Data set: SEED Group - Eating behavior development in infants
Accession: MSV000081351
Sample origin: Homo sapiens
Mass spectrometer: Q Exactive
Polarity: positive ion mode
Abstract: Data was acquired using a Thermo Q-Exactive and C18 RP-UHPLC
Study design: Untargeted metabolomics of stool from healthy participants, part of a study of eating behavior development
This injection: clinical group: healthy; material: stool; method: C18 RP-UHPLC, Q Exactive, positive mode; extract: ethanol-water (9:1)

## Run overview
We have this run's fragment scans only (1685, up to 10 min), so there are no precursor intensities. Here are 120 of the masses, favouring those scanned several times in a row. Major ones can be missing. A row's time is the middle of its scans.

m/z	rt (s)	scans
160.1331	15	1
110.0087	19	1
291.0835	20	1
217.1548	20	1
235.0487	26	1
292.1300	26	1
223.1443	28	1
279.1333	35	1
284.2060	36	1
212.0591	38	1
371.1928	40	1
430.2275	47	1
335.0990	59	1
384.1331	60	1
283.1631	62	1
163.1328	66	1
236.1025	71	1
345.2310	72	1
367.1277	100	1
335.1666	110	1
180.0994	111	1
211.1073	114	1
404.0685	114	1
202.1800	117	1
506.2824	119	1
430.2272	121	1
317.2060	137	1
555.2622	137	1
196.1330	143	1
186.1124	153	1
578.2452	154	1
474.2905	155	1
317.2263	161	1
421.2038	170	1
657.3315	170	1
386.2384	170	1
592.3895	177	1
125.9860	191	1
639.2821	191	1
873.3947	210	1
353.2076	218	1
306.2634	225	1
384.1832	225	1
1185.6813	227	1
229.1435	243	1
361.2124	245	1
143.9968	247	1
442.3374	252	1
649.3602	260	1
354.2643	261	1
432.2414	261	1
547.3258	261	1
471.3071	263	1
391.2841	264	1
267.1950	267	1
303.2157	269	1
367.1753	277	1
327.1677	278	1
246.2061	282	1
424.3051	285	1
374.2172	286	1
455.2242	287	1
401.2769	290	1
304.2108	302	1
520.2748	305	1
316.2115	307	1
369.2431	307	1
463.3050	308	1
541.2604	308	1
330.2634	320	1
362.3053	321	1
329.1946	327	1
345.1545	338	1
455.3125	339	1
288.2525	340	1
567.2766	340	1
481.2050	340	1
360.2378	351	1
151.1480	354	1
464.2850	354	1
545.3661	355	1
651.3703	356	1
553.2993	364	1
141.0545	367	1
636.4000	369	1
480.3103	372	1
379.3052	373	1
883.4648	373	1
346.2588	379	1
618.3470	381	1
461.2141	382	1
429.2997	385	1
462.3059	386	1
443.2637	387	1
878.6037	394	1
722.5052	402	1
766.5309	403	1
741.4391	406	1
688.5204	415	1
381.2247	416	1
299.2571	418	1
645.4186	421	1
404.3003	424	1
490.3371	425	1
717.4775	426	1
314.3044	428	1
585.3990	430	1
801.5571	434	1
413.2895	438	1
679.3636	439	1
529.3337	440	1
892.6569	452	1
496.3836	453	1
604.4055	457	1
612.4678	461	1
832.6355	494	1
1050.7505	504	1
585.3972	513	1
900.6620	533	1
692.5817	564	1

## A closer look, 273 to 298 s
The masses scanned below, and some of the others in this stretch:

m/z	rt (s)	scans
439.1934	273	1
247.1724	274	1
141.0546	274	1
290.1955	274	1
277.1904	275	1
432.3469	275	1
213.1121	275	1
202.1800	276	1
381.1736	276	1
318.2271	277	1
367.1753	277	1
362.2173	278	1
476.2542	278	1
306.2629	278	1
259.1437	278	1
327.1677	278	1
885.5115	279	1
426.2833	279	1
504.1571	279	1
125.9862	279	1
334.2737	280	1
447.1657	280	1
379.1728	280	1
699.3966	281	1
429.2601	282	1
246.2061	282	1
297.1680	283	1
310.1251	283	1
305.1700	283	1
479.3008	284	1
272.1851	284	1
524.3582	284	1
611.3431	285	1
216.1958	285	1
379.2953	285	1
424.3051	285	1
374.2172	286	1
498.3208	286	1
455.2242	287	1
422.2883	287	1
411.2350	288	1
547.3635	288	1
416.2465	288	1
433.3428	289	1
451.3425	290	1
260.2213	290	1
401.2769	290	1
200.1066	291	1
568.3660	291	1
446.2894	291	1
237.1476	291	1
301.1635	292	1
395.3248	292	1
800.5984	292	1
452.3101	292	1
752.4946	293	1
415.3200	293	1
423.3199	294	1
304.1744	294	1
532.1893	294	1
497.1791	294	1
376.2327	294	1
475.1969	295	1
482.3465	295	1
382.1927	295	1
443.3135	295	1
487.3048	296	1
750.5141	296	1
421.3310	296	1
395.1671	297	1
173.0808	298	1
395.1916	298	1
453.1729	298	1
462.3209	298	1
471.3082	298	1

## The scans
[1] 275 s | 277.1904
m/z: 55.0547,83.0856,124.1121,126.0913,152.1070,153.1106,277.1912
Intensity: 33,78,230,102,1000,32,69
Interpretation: Tentative composition C16H25N2O2+.
Assigned peaks:
  277.1912 = precursor
  152.1070 = C9H14NO+ (loss of C7H11NO)
  126.0913 = C7H12NO+ (loss of C9H13NO)
  124.1121 = C8H14N+ (loss of C8H11NO2)
  83.0856 = C6H11+ (loss of C10H14N2O2)

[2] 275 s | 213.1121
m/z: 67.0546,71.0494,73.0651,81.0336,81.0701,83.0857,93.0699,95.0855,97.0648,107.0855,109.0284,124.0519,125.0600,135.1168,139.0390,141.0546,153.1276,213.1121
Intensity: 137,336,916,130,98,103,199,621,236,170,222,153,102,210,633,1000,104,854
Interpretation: Ion C11H17O4+, likely [M+H]+ of C11H16O4; structure open.
Assigned peaks:
  213.1121 = precursor
  141.0546 = C7H9O3+ (loss of C4H8O)
  139.0390 = C7H7O3+ (loss of C4H10O)
  135.1168 = C10H15+ (loss of CH2O4)
  125.0600 = C7H9O2+ (loss of C4H8O2)
  124.0519 = C7H8O2+•
  109.0284 = C6H5O2+ (loss of C5H12O2)
  107.0855 = C8H11+ (loss of C3H6O4)
  97.0648 = C6H9O+ (loss of C5H8O3)
  95.0855 = C7H11+ (loss of C4H6O4)
  93.0699 = C7H9+ (loss of C4H8O4)
  83.0857 = C6H11+ (loss of C5H6O4)
  81.0701 = C6H9+ (loss of C5H8O4)
  81.0336 = C5H5O+ (loss of C6H12O3)
  73.0651 = C4H9O+ (loss of C7H8O3)
  71.0494 = C4H7O+ (loss of C7H10O3)
  67.0546 = C5H7+ (loss of C6H10O4)

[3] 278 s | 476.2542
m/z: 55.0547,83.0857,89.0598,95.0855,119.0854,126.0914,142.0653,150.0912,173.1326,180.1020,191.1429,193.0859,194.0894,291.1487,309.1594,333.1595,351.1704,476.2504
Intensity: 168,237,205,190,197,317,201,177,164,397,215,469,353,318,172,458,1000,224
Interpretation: Fragments with one fitting formula: 173.1326 C13H17+, 142.0653 C10H8N+, 126.0914 C7H12NO+, 119.0854 C9H11+, 95.0855 C7H11+, 89.0598 C4H9O2+, 83.0857 C6H11+, 55.0547 C4H7+. Often a marker: 89.0598 (polyethylene glycol unit); isomers are possible.

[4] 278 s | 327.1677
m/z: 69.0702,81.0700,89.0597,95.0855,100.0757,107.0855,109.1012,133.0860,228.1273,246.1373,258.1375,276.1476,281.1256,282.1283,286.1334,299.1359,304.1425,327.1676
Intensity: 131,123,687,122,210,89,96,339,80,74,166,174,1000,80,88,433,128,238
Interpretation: Mass differences fit C2H4 to 299.1359, C2H6O to 281.1256. Fragments with one fitting formula: 133.0860 C6H13O3+, 109.1012 C8H13+, 107.0855 C8H11+, 95.0855 C7H11+, 89.0597 C4H9O2+, 81.0700 C6H9+, 69.0702 C5H9+. Often a marker: 133.0860 (polyethylene glycol unit), 89.0597 (polyethylene glycol unit); isomers are possible.

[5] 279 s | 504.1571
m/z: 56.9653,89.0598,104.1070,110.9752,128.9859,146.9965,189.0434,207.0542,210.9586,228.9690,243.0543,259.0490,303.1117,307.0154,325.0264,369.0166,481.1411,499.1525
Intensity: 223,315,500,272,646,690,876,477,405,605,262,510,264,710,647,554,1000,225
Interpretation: Probably not a sample metabolite as such: calcium adduct ion, CaC18H32N4O8S+.

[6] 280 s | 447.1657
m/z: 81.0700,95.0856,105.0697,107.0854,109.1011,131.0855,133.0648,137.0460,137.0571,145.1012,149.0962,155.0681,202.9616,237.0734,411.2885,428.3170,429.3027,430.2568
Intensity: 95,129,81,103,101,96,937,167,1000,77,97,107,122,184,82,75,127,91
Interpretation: Ion C18H32NaO9S+, likely [M+Na]+ of C18H32O9S; structure open. Another ion of the same compound would help confirm this.
Assigned peaks:
  202.9616 = C4H4NaO6S+
  155.0681 = C6H12NaO3+
  149.0962 = C10H13O+
  145.1012 = C11H13+
  137.0571 = C6H10NaO2+
  133.0648 = C9H9O+
  131.0855 = C10H11+
  109.1011 = C8H13+
  107.0854 = C8H11+
  105.0697 = C8H9+
  95.0856 = C7H11+
  81.0700 = C6H9+

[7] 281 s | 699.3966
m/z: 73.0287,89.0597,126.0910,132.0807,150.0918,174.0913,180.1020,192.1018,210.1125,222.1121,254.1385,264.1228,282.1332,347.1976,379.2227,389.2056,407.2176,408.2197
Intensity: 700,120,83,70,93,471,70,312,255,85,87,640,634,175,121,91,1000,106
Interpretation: Fragments with one fitting formula: 150.0918 C9H12NO+, 132.0807 C9H10N+, 89.0597 C4H9O2+, 73.0287 C3H5O2+.

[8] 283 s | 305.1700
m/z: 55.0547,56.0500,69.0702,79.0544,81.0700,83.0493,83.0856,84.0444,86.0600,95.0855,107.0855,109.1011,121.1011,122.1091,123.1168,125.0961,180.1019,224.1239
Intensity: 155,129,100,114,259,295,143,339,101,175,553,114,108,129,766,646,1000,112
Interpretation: Formula candidates: C13H25N2O6+ 0.52. The first would be C13H24N2O6 as [M+H]+. Assuming C13H25N2O6+: peaks explained: 180.1019 C10H14NO2+, 125.0961 C8H13O+, 123.1168 C9H15+, 121.1011 C9H13+, 109.1011 C8H13+, 107.0855 C8H11+, 95.0855 C7H11+, 86.0600 C4H8NO+, 84.0444 C4H6NO+, 83.0856 C6H11+, 83.0493 C5H7O+, 81.0700 C6H9+, 79.0544 C6H7+, 69.0702 C5H9+, 56.0500 C3H6N+, 55.0547 C4H7+.

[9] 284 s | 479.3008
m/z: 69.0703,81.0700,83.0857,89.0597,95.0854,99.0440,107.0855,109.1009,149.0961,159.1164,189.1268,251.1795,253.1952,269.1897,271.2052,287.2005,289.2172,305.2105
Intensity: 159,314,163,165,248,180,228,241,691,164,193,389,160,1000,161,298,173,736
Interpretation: Tentative composition C27H43O7+.
Assigned peaks:
  305.2105 = C19H29O3+ (loss of C8H14O4)
  289.2172 = C19H29O2+ (loss of C8H14O5)
  287.2005 = C19H27O2+ (loss of C8H16O5)
  271.2052 = C19H27O+
  269.1897 = C19H25O+
  253.1952 = C19H25+
  251.1795 = C19H23+
  189.1268 = C13H17O+
  159.1164 = C12H15+
  149.0961 = C10H13O+
  109.1009 = C8H13+
  107.0855 = C8H11+
  99.0440 = C5H7O2+
  95.0854 = C7H11+
  83.0857 = C6H11+
  81.0700 = C6H9+
  69.0703 = C5H9+

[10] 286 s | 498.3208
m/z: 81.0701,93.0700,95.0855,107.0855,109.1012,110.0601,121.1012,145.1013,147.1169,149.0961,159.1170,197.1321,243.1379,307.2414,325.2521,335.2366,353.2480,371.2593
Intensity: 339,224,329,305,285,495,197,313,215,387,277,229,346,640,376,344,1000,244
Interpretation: Tentative composition C30H44NO5+.
Assigned peaks:
  371.2593 = C24H35O3+ (loss of C6H9NO2)
  353.2480 = C24H33O2+ (loss of C6H11NO3)
  335.2366 = C24H31O+ (loss of C6H13NO4)
  325.2521 = C23H33O+ (loss of C7H11NO4)
  307.2414 = C23H31+ (loss of C7H13NO5)
  243.1379 = C16H19O2+
  197.1321 = C15H17+
  159.1170 = C12H15+
  149.0961 = C10H13O+
  147.1169 = C11H15+
  145.1013 = C11H13+
  121.1012 = C9H13+
  110.0601 = C6H8NO+
  109.1012 = C8H13+
  107.0855 = C8H11+
  95.0855 = C7H11+
  93.0700 = C7H9+
  81.0701 = C6H9+

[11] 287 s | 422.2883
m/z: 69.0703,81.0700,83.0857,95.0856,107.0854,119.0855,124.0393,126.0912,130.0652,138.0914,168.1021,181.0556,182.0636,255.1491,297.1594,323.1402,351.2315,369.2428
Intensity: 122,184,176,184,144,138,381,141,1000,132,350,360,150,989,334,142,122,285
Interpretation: Tentative composition C24H40NO5+. This scan alone may not settle the call.
Assigned peaks:
  369.2428 = C24H33O3+ (loss of 2 H2O + NH3)
  351.2315 = C24H31O2+
  168.1021 = C9H14NO2+
  138.0914 = C8H12NO+
  130.0652 = C9H8N+
  126.0912 = C7H12NO+
  124.0393 = C6H6NO2+
  119.0855 = C9H11+
  107.0854 = C8H11+
  95.0856 = C7H11+
  83.0857 = C6H11+
  81.0700 = C6H9+
  69.0703 = C5H9+

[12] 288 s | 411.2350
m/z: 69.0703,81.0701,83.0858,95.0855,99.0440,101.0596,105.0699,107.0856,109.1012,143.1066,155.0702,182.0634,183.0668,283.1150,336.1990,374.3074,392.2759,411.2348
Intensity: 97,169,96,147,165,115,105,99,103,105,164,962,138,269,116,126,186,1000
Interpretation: Fragments with one fitting formula: 109.1012 C8H13+, 107.0856 C8H11+, 105.0699 C8H9+, 95.0855 C7H11+, 83.0858 C6H11+, 81.0701 C6H9+, 69.0703 C5H9+.

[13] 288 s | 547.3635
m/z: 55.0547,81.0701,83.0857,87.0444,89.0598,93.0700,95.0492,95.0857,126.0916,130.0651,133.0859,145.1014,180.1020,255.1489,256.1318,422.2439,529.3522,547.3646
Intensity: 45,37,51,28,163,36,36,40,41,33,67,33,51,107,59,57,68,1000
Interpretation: Mass differences fit H2O to 529.3522. Fragments with one fitting formula: 145.1014 C11H13+, 130.0651 C9H8N+, 126.0916 C7H12NO+, 95.0857 C7H11+, 95.0492 C6H7O+, 93.0700 C7H9+, 89.0598 C4H9O2+, 87.0444 C4H7O2+, 83.0857 C6H11+, 81.0701 C6H9+, 55.0547 C4H7+. Often a marker: 130.0651 (indole methylene), 89.0598 (polyethylene glycol unit); isomers are possible.

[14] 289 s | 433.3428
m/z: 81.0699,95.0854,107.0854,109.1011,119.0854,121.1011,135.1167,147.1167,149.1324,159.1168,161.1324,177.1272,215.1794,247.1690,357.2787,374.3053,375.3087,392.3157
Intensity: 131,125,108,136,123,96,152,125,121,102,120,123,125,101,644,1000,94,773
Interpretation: Formula candidates: C26H45N2O3+ 0.51. The first would be C26H44N2O3 as [M+H]+. Assuming C26H45N2O3+: fragments: 392.3157 C24H42NO3+, 374.3053 C24H40NO2+, 357.2787 C24H37O2+, 247.1690 C16H23O2+, 215.1794 C16H23+, 177.1272 C12H17O+, 161.1324 C12H17+, 159.1168 C12H15+, 149.1324 C11H17+, 147.1167 C11H15+, 135.1167 C10H15+, 121.1011 C9H13+, 119.0854 C9H11+, 109.1011 C8H13+, 107.0854 C8H11+, 95.0854 C7H11+, 81.0699 C6H9+.

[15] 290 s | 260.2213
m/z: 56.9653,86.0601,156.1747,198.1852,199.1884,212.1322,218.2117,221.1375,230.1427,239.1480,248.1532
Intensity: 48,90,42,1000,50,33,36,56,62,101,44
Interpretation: Tentatively N-[2-(2-hydroxyethoxy)ethyl]-N-octylacetamide, CCCCCCCCN(CCOCCO)C(C)=O or a related isomer (C14H29NO3, [M+H]+).
Candidates for C14H29NO3 [M+H]+, with the chance of each:
  N-[2-(2-hydroxyethoxy)ethyl]-N-octylacetamide, CCCCCCCCN(CCOCCO)C(C)=O: 41%
  none of these: 59%
Assigned peaks:
  198.1852 = C12H24NO+ (loss of C2H6O2)
  156.1747 = C10H22N+ (loss of C4H8O3)
  86.0601 = C4H8NO+ (loss of C10H22O2)

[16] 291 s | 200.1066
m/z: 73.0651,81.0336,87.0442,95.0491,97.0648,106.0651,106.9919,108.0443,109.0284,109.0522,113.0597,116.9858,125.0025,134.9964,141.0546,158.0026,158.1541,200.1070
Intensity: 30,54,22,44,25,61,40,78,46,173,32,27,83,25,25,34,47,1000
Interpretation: Ion C13H14NO+, likely [M+H]+ of C13H13NO; structure open.
Candidates for C13H13NO [M+H]+, with the chance of each:
  p-(p-Toluidino)phenol, Cc1ccc(Nc2ccc(O)cc2)cc1: 20%
  3-(4-methylanilino)phenol, Cc1ccc(Nc2cccc(O)c2)cc1: 3%
  none of these: 77%
Assigned peaks:
  200.1070 = precursor
  109.0522 = C6H7NO+•
  108.0443 = C6H6NO+ (loss of C7H8)
  106.0651 = C7H8N+ (loss of C6H6O)
  97.0648 = C6H9O+ (loss of C7H5N)
  95.0491 = C6H7O+ (loss of C7H7N)
  81.0336 = C5H5O+ (loss of C8H9N)
  73.0651 = C4H9O+ (loss of C9H5N)

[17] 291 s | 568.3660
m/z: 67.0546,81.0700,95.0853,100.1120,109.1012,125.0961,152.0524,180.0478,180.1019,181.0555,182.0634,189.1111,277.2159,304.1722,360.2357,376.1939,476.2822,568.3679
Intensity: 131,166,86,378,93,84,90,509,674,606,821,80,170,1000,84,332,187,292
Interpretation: Tentative composition C31H54NO6S+.
Assigned peaks:
  568.3679 = precursor
  360.2357 = C22H34NOS+
  304.1722 = C18H26NOS+
  277.2159 = C18H29O2+
  189.1111 = C9H17O4+
  182.0634 = C9H12NOS+
  181.0555 = C9H11NOS+•
  180.1019 = C10H14NO2+
  180.0478 = C9H10NOS+
  152.0524 = C8H10NS+
  125.0961 = C8H13O+
  109.1012 = C8H13+
  100.1120 = C6H14N+
  95.0853 = C7H11+
  81.0700 = C6H9+
  67.0546 = C5H7+

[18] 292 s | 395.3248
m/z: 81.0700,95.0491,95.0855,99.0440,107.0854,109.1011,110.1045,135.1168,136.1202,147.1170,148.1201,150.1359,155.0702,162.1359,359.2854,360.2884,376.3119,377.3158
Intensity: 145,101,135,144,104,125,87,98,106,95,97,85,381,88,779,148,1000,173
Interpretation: Fragments with one fitting formula: 147.1170 C11H15+, 135.1168 C10H15+, 109.1011 C8H13+, 107.0854 C8H11+, 95.0855 C7H11+, 81.0700 C6H9+.

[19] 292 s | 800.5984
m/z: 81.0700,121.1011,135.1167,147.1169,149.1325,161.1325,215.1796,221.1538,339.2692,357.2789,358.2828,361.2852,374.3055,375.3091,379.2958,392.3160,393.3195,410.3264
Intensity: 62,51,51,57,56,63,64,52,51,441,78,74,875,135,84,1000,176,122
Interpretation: Fragments with one fitting formula: 161.1325 C12H17+, 149.1325 C11H17+, 147.1169 C11H15+, 135.1167 C10H15+, 121.1011 C9H13+, 81.0700 C6H9+.

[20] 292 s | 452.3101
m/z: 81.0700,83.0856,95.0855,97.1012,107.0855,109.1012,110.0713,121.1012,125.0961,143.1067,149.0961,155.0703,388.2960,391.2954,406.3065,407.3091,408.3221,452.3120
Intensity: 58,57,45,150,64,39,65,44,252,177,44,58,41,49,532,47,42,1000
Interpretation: Mass differences fit CH2O2 to 406.3065. Formula candidates: C24H42N3O5+ 0.59. The first would be C24H41N3O5 as [M+H]+. Assuming C24H42N3O5+: fragment formulas: 408.3221 C23H42N3O3+, 406.3065 C23H40N3O3+, 391.2954 C23H39N2O3+, 388.2960 C23H38N3O2+, 155.0703 C8H11O3+, 149.0961 C10H13O+, 143.1067 C8H15O2+, 125.0961 C8H13O+, 121.1012 C9H13+, 110.0713 C5H8N3+, 109.1012 C8H13+, 107.0855 C8H11+, 97.1012 C7H13+, 95.0855 C7H11+, 83.0856 C6H11+, 81.0700 C6H9+.

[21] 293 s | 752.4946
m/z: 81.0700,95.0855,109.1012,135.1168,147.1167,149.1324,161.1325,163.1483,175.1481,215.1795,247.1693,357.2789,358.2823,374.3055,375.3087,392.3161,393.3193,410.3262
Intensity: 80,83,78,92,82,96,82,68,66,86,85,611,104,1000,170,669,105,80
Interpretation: Tentative composition C41H70NO11+.
Assigned peaks:
  410.3262 = C24H44NO4+
  392.3161 = C24H42NO3+
  374.3055 = C24H40NO2+
  357.2789 = C24H37O2+
  247.1693 = C16H23O2+
  215.1795 = C16H23+
  175.1481 = C13H19+
  163.1483 = C12H19+
  161.1325 = C12H17+
  149.1324 = C11H17+
  147.1167 = C11H15+
  135.1168 = C10H15+
  109.1012 = C8H13+
  95.0855 = C7H11+
  81.0700 = C6H9+

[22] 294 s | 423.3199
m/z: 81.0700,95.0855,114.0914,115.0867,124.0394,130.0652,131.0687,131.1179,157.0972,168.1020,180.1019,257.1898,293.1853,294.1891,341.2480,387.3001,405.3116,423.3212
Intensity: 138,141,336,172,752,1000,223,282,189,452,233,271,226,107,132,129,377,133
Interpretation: Ion C24H43N2O4+, likely [M+H]+ of C24H42N2O4; structure open. This scan alone may not settle the call.
Assigned peaks:
  423.3212 = precursor
  405.3116 = C24H41N2O3+ (loss of H2O)
  387.3001 = C24H39N2O2+ (loss of 2 H2O)
  341.2480 = C23H33O2+
  293.1853 = C16H25N2O3+ (loss of C8H18O)
  180.1019 = C10H14NO2+
  168.1020 = C9H14NO2+
  157.0972 = C7H13N2O2+
  131.1179 = C6H15N2O+
  130.0652 = C9H8N+
  124.0394 = C6H6NO2+
  115.0867 = C5H11N2O+
  114.0914 = C6H12NO+
  95.0855 = C7H11+
  81.0700 = C6H9+

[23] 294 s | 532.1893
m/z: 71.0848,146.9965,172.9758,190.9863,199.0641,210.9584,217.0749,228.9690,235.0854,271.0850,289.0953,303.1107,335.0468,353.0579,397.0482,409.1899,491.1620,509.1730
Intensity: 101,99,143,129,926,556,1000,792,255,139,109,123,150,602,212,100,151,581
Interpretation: Fragments with one fitting formula: 71.0848 C5H11+.

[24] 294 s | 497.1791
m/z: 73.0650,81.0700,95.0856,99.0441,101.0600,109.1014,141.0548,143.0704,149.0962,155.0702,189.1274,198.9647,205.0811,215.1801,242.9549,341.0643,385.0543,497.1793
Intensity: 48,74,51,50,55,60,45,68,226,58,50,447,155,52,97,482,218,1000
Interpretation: Fragments with one fitting formula: 149.0962 C10H13O+, 143.0704 C7H11O3+, 141.0548 C7H9O3+, 109.1014 C8H13+, 101.0600 C5H9O2+, 99.0441 C5H7O2+, 95.0856 C7H11+, 81.0700 C6H9+, 73.0650 C4H9O+.

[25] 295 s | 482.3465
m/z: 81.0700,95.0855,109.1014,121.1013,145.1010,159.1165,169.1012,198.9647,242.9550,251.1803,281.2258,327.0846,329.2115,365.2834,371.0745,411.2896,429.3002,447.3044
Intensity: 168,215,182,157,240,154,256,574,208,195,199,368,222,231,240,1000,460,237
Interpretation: Ion C27H48NO6+, likely [M+NH4]+ of C27H44O6; structure open. This scan alone may not settle the call.
Assigned peaks:
  429.3002 = C27H41O4+ (loss of 2 H2O + NH3)
  411.2896 = C27H39O3+
  365.2834 = C26H37O+
  251.1803 = C19H23+
  169.1012 = C13H13+
  159.1165 = C12H15+
  145.1010 = C11H13+
  121.1013 = C9H13+
  109.1014 = C8H13+
  95.0855 = C7H11+
  81.0700 = C6H9+

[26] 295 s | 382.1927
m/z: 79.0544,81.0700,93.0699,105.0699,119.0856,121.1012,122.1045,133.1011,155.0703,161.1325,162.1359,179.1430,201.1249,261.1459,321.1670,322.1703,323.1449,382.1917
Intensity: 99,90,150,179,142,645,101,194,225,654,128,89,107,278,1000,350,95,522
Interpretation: Ion C18H30NaO7+, likely [M+Na]+ of C18H30O7; structure open. The selected precursor is its M+1 isotope peak.

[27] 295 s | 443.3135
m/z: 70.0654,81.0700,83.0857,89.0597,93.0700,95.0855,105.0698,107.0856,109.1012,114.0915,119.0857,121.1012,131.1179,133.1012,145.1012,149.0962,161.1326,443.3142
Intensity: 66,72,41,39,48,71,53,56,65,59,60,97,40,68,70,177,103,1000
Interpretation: Fragments with one fitting formula: 161.1326 C12H17+, 149.0962 C10H13O+, 145.1012 C11H13+, 133.1012 C10H13+, 121.1012 C9H13+, 119.0857 C9H11+, 114.0915 C6H12NO+, 109.1012 C8H13+, 107.0856 C8H11+, 105.0698 C8H9+, 95.0855 C7H11+, 93.0700 C7H9+, 89.0597 C4H9O2+, 83.0857 C6H11+, 81.0700 C6H9+, 70.0654 C4H8N+. Often a marker: 89.0597 (polyethylene glycol unit), 70.0654 (proline immonium); isomers are possible. Formula candidates: C23H43N2O6+ 0.09.

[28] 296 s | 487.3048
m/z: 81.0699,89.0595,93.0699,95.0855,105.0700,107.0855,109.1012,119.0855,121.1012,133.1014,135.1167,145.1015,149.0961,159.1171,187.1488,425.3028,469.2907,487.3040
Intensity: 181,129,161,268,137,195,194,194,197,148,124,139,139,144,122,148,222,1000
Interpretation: Tentative composition C29H43O6+.
Assigned peaks:
  487.3040 = precursor
  425.3028 = C28H41O3+ (loss of CH2O3)
  187.1488 = C14H19+
  159.1171 = C12H15+
  149.0961 = C10H13O+
  145.1015 = C11H13+
  135.1167 = C10H15+
  133.1014 = C10H13+
  121.1012 = C9H13+
  119.0855 = C9H11+
  109.1012 = C8H13+
  107.0855 = C8H11+
  105.0700 = C8H9+
  95.0855 = C7H11+
  93.0699 = C7H9+
  81.0699 = C6H9+

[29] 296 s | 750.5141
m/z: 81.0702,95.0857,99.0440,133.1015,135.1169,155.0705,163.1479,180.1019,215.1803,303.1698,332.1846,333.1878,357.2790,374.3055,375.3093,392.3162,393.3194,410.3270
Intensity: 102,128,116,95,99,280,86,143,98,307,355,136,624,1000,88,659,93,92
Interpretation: Fragments with one fitting formula: 163.1479 C12H19+, 155.0705 C8H11O3+, 135.1169 C10H15+, 133.1015 C10H13+, 95.0857 C7H11+, 81.0702 C6H9+.

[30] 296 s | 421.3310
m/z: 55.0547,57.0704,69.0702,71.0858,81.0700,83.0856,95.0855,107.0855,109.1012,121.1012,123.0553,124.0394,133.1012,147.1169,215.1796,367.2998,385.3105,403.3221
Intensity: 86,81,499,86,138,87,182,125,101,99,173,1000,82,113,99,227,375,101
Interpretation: The ion is C26H45O4+. This scan alone may not settle the call.
Assigned peaks:
  403.3221 = C26H43O3+ (loss of H2O)
  385.3105 = C26H41O2+ (loss of 2 H2O)
  367.2998 = C26H39O+ (loss of 3 H2O)
  215.1796 = C16H23+
  147.1169 = C11H15+
  133.1012 = C10H13+
  121.1012 = C9H13+
  109.1012 = C8H13+
  107.0855 = C8H11+
  95.0855 = C7H11+
  83.0856 = C6H11+
  81.0700 = C6H9+
  71.0858 = C5H11+
  69.0702 = C5H9+
  57.0704 = C4H9+
  55.0547 = C4H7+

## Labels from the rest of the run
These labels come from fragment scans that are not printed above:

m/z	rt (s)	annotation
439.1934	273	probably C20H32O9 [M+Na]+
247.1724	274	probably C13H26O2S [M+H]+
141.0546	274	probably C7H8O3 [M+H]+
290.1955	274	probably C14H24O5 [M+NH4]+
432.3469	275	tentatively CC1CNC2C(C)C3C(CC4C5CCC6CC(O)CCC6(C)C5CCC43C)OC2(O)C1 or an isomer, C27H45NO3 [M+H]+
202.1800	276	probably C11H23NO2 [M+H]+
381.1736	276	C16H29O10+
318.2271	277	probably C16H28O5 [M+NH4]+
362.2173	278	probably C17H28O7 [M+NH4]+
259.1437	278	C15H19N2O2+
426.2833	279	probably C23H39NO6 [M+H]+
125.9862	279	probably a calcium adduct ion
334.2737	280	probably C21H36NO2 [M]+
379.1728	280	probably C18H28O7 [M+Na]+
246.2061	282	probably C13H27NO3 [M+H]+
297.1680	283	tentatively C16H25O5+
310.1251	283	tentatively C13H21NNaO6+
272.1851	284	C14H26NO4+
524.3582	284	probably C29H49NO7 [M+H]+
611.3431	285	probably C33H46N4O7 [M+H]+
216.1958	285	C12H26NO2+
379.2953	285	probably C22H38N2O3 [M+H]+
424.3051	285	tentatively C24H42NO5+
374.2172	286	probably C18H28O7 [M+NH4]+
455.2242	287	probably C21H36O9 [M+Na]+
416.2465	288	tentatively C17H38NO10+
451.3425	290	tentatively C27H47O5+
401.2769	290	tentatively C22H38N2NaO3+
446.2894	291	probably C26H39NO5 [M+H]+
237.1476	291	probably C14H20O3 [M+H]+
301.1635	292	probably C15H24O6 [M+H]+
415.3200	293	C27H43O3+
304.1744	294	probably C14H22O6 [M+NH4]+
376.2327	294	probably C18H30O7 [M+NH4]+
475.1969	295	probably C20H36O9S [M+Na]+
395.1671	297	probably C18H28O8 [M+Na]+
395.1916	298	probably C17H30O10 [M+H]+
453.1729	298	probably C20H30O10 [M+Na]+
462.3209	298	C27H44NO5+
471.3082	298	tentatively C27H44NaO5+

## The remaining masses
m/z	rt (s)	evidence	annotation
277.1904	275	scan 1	tentatively C16H25N2O2+
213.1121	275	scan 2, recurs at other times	probably C11H16O4 [M+H]+ (perhaps background, or a peak's tail)
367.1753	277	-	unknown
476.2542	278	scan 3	unknown
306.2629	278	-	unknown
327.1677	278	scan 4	unknown
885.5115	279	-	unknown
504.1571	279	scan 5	probably a calcium adduct ion
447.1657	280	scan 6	probably C18H32O9S [M+Na]+
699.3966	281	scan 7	unknown
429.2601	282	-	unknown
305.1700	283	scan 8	unknown
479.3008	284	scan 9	tentatively C27H43O7+
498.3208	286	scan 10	tentatively C30H44NO5+
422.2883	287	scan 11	tentatively C24H40NO5+
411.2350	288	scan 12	unknown
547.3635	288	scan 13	unknown
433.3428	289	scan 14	unknown
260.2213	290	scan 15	tentatively N-[2-(2-hydroxyethoxy)ethyl]-N-octylacetamide or an isomer, C14H29NO3 [M+H]+, usually a lab contaminant
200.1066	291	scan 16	probably C13H13NO [M+H]+
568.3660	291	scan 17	tentatively C31H54NO6S+
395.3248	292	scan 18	unknown
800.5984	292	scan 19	unknown
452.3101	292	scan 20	unknown
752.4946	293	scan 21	tentatively C41H70NO11+
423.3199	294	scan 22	probably C24H42N2O4 [M+H]+
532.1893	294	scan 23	unknown
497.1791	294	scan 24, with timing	probably [M+2Na-H]+ of the molecule that gives 475.1969 (C20H36O9S)
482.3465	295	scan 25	probably C27H44O6 [M+NH4]+
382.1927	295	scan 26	perhaps an isotope peak of C18H30NaO7+
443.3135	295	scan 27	unknown
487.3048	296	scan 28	tentatively C29H43O6+
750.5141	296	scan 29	unknown
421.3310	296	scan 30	probably C26H45O4+
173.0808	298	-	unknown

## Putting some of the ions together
- At 295 s, 2 masses probably come from one molecule, C20H36O9S: 475.1969 [M+Na]+ and 497.1791 [M+2Na-H]+.